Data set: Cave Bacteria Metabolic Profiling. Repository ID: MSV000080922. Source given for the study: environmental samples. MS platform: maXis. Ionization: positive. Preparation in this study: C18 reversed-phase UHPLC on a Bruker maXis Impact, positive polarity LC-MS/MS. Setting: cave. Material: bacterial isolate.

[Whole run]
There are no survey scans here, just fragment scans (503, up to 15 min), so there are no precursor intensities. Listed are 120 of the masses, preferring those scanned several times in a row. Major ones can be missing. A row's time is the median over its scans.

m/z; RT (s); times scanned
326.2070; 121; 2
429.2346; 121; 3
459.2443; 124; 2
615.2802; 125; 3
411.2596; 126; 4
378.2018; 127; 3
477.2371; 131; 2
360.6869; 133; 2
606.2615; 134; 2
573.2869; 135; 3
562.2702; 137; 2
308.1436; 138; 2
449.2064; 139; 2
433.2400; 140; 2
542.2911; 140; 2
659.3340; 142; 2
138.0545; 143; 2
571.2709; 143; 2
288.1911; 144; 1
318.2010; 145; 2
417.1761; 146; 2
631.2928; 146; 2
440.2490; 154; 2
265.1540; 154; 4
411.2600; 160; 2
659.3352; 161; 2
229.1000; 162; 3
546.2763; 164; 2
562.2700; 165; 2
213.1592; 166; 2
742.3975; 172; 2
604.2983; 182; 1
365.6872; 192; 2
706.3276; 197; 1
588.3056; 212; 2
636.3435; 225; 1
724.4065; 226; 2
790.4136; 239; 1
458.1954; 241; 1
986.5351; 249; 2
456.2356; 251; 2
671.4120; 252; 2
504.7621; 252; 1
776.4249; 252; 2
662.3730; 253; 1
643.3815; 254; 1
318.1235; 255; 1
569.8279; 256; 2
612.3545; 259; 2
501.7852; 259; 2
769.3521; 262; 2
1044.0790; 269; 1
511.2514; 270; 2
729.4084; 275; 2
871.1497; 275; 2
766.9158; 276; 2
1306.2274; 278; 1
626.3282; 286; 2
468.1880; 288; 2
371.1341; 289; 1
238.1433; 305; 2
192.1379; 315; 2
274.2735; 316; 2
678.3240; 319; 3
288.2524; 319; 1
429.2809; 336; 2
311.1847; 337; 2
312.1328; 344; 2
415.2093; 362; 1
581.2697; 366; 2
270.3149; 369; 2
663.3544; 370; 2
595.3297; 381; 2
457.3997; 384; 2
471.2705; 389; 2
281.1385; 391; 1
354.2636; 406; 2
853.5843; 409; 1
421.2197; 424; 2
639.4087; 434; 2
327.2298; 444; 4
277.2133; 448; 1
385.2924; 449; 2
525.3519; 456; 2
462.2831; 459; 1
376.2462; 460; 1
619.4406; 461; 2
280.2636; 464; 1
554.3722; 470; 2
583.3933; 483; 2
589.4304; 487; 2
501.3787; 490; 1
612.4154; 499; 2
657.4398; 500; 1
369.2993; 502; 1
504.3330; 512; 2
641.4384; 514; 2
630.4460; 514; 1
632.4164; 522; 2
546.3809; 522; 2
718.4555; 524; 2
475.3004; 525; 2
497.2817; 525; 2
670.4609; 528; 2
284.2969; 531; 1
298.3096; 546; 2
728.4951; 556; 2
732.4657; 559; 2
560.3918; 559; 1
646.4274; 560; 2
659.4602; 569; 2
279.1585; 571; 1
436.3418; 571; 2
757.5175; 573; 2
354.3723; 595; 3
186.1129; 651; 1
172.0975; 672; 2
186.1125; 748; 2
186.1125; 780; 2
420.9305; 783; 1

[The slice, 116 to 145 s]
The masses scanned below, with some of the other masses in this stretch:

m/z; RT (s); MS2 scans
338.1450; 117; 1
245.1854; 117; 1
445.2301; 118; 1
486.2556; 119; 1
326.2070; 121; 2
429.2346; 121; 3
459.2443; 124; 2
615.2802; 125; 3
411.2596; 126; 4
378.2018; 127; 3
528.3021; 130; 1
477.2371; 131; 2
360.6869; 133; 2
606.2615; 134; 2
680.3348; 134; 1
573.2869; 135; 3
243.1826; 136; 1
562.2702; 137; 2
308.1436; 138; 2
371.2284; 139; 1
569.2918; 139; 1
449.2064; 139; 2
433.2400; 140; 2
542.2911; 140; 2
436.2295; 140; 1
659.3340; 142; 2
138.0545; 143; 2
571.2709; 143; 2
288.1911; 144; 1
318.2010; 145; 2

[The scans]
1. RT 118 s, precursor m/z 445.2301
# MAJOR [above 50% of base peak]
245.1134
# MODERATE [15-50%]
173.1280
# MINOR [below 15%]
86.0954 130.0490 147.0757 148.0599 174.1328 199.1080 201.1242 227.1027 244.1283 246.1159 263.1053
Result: C19H33N4O8+; most likely C19H32N4O8 as [M+H]+. No structure assigned. (p = 0.97). Likely class: Polypeptides.
Assigned peaks:
245.1134 C10H17N2O5+
244.1283 C10H18N3O4+
227.1027 C10H15N2O4+
173.1280 C8H17N2O2+
147.0757 C5H11N2O3+
86.0954 C5H12N+

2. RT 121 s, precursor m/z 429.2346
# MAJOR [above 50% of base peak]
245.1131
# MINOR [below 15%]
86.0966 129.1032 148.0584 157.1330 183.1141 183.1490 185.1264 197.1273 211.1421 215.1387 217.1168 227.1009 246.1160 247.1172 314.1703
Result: C19H33N4O7+; most likely C19H32N4O7 as [M+H]+. No structure assigned. (p = 0.94). Likely class: Polypeptides.
Assigned peaks:
245.1131 C10H17N2O5+
217.1168 C9H17N2O4+
215.1387 C10H19N2O3+
197.1273 C10H17N2O2+
183.1490 C10H19N2O+
157.1330 C8H17N2O+
129.1032 C6H13N2O+
86.0966 C5H12N+
Ranked candidates for C19H32N4O7 [M+H]+:
CCC(C)C(NC(=O)C(C)N)C(=O)N1CCCC1C(=O)NC(CCC(=O)O)C(=O)O (in silico), p=9%
CC(C)CC(NC(=O)C(C)N)C(=O)N1CCCC1C(=O)NC(CCC(=O)O)C(=O)O (in silico), p=4%
other, p=87%

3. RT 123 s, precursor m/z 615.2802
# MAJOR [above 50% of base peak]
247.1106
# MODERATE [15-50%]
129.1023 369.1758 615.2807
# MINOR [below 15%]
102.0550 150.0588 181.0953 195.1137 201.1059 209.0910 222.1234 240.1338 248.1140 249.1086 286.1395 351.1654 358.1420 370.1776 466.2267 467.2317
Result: C26H43N6O9S+; most likely C26H42N6O9S as [M+H]+. No structure assigned. (p = 0.92). Likely class: Polypeptides.
Assigned peaks:
615.2807 C26H43N6O9S+ (precursor)
240.1338 C11H18N3O3+
222.1234 C11H16N3O2+
209.0910 C10H13N2O3+
201.1059 C9H17N2OS+
195.1137 C10H15N2O2+
150.0588 C5H12NO2S+
129.1023 C6H13N2O+
102.0550 C4H8NO2+
Ranked candidates for C26H42N6O9S [M+H]+:
CSCCC(NC(=O)C1CCCN1C(=O)C(CCC(=O)O)NC(=O)C(CCCCN)NC(=O)C1CCC(=O)N1)C(=O)O (in silico), p=23%
other, p=77%

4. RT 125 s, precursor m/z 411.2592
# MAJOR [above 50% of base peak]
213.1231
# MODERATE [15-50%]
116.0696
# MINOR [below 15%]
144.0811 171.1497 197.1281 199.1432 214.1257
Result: [M+H]+ of C20H34N4O5; probably CC(C)C(N)C(=O)NC(C(=O)N1CCCC1C(=O)N1CCCC1C(=O)O)C(C)C or a near isomer. (p = 0.76). Likely class: Polypeptides.
Assigned peaks:
213.1231 C10H17N2O3+
199.1432 C10H19N2O2+
171.1497 C9H19N2O+
144.0811 C10H10N+
116.0696 C5H10NO2+

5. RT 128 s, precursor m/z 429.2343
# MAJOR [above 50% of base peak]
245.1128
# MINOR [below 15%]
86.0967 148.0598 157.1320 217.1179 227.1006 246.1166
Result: C19H33N4O7+; most likely C19H32N4O7 as [M+H]+. No structure assigned. (p = 0.98). Likely class: Polypeptides.
Assigned peaks:
245.1128 C10H17N2O5+
157.1320 C8H17N2O+
148.0598 C5H10NO4+
86.0967 C5H12N+
Ranked candidates for C19H32N4O7 [M+H]+:
CCC(C)C(NC(=O)C(C)N)C(=O)N1CCCC1C(=O)NC(CCC(=O)O)C(=O)O (in silico), p=9%
CC(C)CC(NC(=O)C(C)N)C(=O)N1CCCC1C(=O)NC(CCC(=O)O)C(=O)O (in silico), p=4%
other, p=87%

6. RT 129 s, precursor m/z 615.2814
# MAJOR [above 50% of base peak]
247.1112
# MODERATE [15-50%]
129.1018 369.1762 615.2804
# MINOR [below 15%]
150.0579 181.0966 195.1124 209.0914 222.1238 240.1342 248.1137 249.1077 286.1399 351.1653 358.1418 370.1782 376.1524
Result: C26H43N6O9S+; most likely C26H42N6O9S as [M+H]+. No structure assigned. (p = 0.94). Likely class: Polypeptides.
Assigned peaks:
615.2804 C26H43N6O9S+ (precursor)
240.1342 C11H18N3O3+
222.1238 C11H16N3O2+
209.0914 C10H13N2O3+
181.0966 C9H13N2O2+
150.0579 C5H12NO2S+
129.1018 C6H13N2O+
Ranked candidates for C26H42N6O9S [M+H]+:
CSCCC(NC(=O)C1CCCN1C(=O)C(CCC(=O)O)NC(=O)C(CCCCN)NC(=O)C1CCC(=O)N1)C(=O)O (in silico), p=23%
other, p=77%

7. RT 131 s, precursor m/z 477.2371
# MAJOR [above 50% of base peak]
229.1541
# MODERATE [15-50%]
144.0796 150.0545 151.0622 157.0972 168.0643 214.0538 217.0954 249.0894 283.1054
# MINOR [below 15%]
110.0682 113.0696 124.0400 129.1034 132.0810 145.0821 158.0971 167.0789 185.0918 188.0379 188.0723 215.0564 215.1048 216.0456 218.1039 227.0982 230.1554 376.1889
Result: C20H37N4O7S+; most likely C20H36N4O7S as [M+H]+. No structure assigned. (p = 0.86). Likely class: Polypeptides. A better scan would help confirm this.
Assigned peaks:
229.1541 C11H21N2O3+
218.1039 C9H16NO5+
214.0538 C9H12NO3S+
188.0379 C7H10NO3S+
185.0918 C8H13N2O3+
158.0971 C11H12N+
157.0972 C7H13N2O2+
151.0622 C6H7N4O+
150.0545 C8H8NO2+
144.0796 C10H10N+
132.0810 C9H10N+
129.1034 C6H13N2O+
124.0400 C6H6NO2+
113.0696 C5H9N2O+
Ranked candidates for C20H36N4O7S [M+H]+:
CCC(C)C(NC(=O)C1CCCN1C(=O)C(CCS(C)=O)NC(=O)C(N)C(C)O)C(=O)O (in silico), p=7%
CC(C)CC(NC(=O)C1CCCN1C(=O)C(CCS(C)=O)NC(=O)C(N)C(C)O)C(=O)O (in silico), p=3%
other, p=90%

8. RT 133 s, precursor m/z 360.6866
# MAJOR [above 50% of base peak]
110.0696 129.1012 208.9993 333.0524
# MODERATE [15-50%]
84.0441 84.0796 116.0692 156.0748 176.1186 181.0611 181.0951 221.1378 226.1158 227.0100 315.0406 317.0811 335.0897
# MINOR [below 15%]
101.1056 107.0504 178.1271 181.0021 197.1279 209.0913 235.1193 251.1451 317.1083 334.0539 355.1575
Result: Fragments with one fitting formula: 116.0692 C5H10NO2+, 101.1056 C5H13N2+, 84.0796 C5H10N+.

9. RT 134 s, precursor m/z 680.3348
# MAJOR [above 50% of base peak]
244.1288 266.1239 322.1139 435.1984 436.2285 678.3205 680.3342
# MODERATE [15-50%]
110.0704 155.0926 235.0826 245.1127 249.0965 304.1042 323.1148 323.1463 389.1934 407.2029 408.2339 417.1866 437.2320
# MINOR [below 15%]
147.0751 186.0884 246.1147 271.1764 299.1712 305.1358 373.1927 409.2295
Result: Ion formula probably C29H46N9O10+. Another ion of the same compound would help confirm this. (p = 0.60).
Assigned peaks:
680.3342 C29H46N9O10+ (precursor)
271.1764 C12H23N4O3+
186.0884 C7H12N3O3+
155.0926 C6H11N4O+
110.0704 C5H8N3+

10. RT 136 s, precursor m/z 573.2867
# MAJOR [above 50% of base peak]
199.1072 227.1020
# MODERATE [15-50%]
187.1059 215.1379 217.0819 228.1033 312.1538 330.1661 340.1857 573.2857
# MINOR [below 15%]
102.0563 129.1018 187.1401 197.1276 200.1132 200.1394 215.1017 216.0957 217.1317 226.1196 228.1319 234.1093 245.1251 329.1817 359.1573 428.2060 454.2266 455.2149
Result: C24H41N6O10+; most likely C24H40N6O10 as [M+H]+. No structure assigned. (p = 0.88).
Assigned peaks:
573.2857 C24H41N6O10+ (precursor)
454.2266 C20H32N5O7+
359.1573 C14H23N4O7+
245.1251 C9H17N4O4+
234.1093 C8H16N3O5+
226.1196 C10H16N3O3+
215.1379 C10H19N2O3+
200.1394 C9H18N3O2+
199.1072 C9H15N2O3+
197.1276 C10H17N2O2+
129.1018 C6H13N2O+
102.0563 C4H8NO2+

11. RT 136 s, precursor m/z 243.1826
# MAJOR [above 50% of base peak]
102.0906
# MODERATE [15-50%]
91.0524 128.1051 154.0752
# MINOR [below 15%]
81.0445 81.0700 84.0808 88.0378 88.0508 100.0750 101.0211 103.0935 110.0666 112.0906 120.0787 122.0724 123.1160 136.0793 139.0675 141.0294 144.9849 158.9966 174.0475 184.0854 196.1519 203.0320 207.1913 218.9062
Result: Fragments with one fitting formula: 88.0378 C3H6NO2+, 84.0808 C5H10N+.

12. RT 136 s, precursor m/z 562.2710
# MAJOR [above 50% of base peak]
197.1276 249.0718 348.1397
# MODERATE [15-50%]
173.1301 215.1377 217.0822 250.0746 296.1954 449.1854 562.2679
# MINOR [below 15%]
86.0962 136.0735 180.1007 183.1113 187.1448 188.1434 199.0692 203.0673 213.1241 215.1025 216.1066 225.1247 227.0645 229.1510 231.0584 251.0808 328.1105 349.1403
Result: C23H40N5O11+; most likely C23H39N5O11 as [M+H]+. No structure assigned. (p = 0.95).
Assigned peaks:
562.2679 C23H40N5O11+ (precursor)
449.1854 C17H29N4O10+
251.0808 C15H11N2O2+
225.1247 C11H17N2O3+
217.0822 C8H13N2O5+
215.1025 C9H15N2O4+
213.1241 C10H17N2O3+
203.0673 C7H11N2O5+
197.1276 C10H17N2O2+
188.1434 C13H18N+
187.1448 C9H19N2O2+
173.1301 C8H17N2O2+
86.0962 C5H12N+

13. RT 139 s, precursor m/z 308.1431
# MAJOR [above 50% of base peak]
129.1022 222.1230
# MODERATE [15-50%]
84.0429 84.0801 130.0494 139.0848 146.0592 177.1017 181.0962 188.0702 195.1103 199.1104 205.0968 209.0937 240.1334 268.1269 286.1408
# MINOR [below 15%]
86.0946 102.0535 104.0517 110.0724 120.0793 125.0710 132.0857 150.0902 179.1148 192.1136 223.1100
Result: Fragments with one fitting formula: 102.0535 C4H8NO2+, 86.0946 C5H12N+, 84.0801 C5H10N+.

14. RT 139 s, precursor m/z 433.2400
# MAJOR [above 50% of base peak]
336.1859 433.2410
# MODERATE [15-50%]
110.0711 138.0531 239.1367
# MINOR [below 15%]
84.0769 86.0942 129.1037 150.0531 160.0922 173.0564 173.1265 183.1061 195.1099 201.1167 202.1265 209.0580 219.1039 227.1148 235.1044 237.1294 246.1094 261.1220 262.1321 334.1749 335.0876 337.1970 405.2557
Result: C20H34N4NaO5+; most likely C20H34N4O5 as [M+Na]+. No structure assigned. A better scan would help confirm this. (p = 0.83).
Assigned peaks:
433.2410 C20H34N4NaO5+ (precursor)
336.1859 C15H27N3NaO4+ (C5H7NO lost)
262.1321 C17H16N3+
237.1294 C17H17O+
173.1265 C8H17N2O2+
150.0531 C6H9NNaO2+
138.0531 C5H9NNaO2+
129.1037 C6H13N2O+
110.0711 C5H8N3+
Ranked candidates for C20H34N4O5 [M+Na]+:
CC(C)C(N)C(=O)NC(C(=O)N1CCCC1C(=O)N1CCCC1C(=O)O)C(C)C, p=34%
other, p=66%

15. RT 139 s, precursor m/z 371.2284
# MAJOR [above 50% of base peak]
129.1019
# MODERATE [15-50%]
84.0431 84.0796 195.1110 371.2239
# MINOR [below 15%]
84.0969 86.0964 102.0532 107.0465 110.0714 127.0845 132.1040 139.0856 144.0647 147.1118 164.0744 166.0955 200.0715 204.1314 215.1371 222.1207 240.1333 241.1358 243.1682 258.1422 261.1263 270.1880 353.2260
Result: Ion formula probably C17H31N4O5+. The call may need more than this one scan. (p = 0.56).
Assigned peaks:
261.1263 C14H17N2O3+
258.1422 C11H20N3O4+
243.1682 C12H23N2O3+
241.1358 C15H17N2O+
240.1333 C11H18N3O3+
215.1371 C10H19N2O3+
200.0715 C12H10NO2+
147.1118 C6H15N2O2+
144.0647 C6H10NO3+
139.0856 C7H11N2O+
129.1019 C6H13N2O+
110.0714 C5H8N3+
107.0465 C2H7N2O3+
86.0964 C5H12N+
84.0796 C5H10N+

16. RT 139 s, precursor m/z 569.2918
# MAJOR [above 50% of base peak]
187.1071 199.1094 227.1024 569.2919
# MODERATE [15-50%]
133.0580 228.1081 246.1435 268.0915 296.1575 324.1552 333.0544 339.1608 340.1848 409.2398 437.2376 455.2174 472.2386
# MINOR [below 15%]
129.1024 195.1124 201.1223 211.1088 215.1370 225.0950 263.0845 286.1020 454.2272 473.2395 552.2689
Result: C25H41N6O9+; most likely C25H40N6O9 as [M+H]+. No structure assigned. (p = 0.94). Likely class: Polypeptides.
Assigned peaks:
569.2919 C25H41N6O9+ (precursor)
552.2689 C25H38N5O9+ (NH3 lost)
472.2386 C20H34N5O8+ (C5H7NO lost)
455.2174 C20H31N4O8+
454.2272 C20H32N5O7+
339.1608 C10H23N6O7+
246.1435 C10H20N3O4+
211.1088 C10H15N2O3+
201.1223 C9H17N2O3+
199.1094 C9H15N2O3+
195.1124 C10H15N2O2+
187.1071 C8H15N2O3+
129.1024 C6H13N2O+
Ranked candidates for C25H40N6O9 [M+H]+:
CCC(C)C(NC(=O)C(CCC(=O)O)NC(=O)C1CCCN1C(=O)C1CCCN1)C(=O)NC(CC(N)=O)C(=O)O, p=18%
CC(C)CC(NC(=O)C(CCC(=O)O)NC(=O)C1CCCN1C(=O)C1CCCN1)C(=O)NC(CC(N)=O)C(=O)O (in silico), p=4%
other, p=78%

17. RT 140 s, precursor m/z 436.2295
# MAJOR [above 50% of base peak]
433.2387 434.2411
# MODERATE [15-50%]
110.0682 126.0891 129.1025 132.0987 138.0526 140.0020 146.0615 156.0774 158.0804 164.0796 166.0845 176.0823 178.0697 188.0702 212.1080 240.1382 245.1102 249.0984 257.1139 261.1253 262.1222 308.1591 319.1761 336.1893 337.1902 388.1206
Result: Unknown.

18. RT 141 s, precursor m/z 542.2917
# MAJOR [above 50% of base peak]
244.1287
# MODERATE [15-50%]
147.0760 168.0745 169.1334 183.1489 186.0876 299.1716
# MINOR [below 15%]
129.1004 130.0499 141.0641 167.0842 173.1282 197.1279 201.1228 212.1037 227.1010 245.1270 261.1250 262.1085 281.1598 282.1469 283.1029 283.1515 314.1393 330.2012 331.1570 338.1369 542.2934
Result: C23H40N7O8+; most likely C23H39N7O8 as [M+H]+. No structure assigned. (p = 0.92). Likely class: Polypeptides.
Assigned peaks:
542.2934 C23H40N7O8+ (precursor)
314.1393 C7H20N7O7+
212.1037 C9H14N3O3+
201.1228 C9H17N2O3+
197.1279 C10H17N2O2+
186.0876 C7H12N3O3+
183.1489 C10H19N2O+
173.1282 C8H17N2O2+
169.1334 C9H17N2O+
167.0842 C13H11+
147.0760 C5H11N2O3+
130.0499 C5H8NO3+

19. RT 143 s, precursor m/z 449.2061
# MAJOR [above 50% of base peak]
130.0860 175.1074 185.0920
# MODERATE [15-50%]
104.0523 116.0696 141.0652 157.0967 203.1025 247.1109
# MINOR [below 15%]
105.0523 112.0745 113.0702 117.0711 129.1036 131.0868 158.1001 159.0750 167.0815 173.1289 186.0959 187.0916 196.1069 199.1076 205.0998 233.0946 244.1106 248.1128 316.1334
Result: Tentatively CSCCC(NC(=O)C(NC(=O)C(N)C(C)O)C(C)O)C(=O)N1CCCC1C(=O)O or a related isomer (C18H32N4O7S, [M+H]+). (p = 0.59). Likely class: Carboxylic acids and derivatives.
Assigned peaks:
316.1334 C13H22N3O4S+
247.1109 C10H19N2O3S+
203.1025 C8H15N2O4+
199.1076 C9H15N2O3+
196.1069 C9H14N3O2+
187.0916 C8H15N2OS+
185.0920 C8H13N2O3+
175.1074 C7H15N2O3+
173.1289 C8H17N2O2+
167.0815 C8H11N2O2+
159.0750 C6H11N2O3+
157.0967 C7H13N2O2+
141.0652 C6H9N2O2+
130.0860 C6H12NO2+
129.1036 C6H13N2O+
116.0696 C5H10NO2+
113.0702 C5H9N2O+
104.0523 C4H10NS+

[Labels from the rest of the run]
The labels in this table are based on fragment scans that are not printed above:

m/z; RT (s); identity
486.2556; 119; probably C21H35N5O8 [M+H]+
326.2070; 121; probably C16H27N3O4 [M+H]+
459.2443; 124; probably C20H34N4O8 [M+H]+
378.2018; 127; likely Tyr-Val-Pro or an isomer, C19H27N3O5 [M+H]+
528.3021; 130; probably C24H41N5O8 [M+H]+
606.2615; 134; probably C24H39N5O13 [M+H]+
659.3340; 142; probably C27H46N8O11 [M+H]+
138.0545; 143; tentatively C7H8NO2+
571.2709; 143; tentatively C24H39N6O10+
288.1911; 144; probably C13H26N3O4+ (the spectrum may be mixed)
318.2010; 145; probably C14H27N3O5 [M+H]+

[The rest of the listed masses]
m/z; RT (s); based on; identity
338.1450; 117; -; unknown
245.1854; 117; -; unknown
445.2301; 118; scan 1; probably C19H32N4O8 [M+H]+
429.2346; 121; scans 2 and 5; probably C19H32N4O7 [M+H]+
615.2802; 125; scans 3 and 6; probably C26H42N6O9S [M+H]+
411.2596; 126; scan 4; likely CC(C)C(N)C(=O)NC(C(=O)N1CCCC1C(=O)N1CCCC1C(=O)O)C(C)C or an isomer, C20H34N4O5 [M+H]+
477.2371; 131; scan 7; probably C20H36N4O7S [M+H]+
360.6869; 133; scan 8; unknown
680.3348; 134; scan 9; tentatively C29H46N9O10+
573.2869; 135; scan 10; probably C24H40N6O10 [M+H]+
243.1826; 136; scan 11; unknown
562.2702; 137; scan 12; probably C23H39N5O11 [M+H]+
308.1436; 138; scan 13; unknown
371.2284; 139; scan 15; tentatively C17H31N4O5+
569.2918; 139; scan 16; probably C25H40N6O9 [M+H]+
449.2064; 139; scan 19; tentatively CSCCC(NC(=O)C(NC(=O)C(N)C(C)O)C(C)O)C(=O)N1CCCC1C(=O)O or an isomer, C18H32N4O7S [M+H]+
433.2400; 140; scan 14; probably C20H34N4O5 [M+Na]+
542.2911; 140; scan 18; probably C23H39N7O8 [M+H]+
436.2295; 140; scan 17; unknown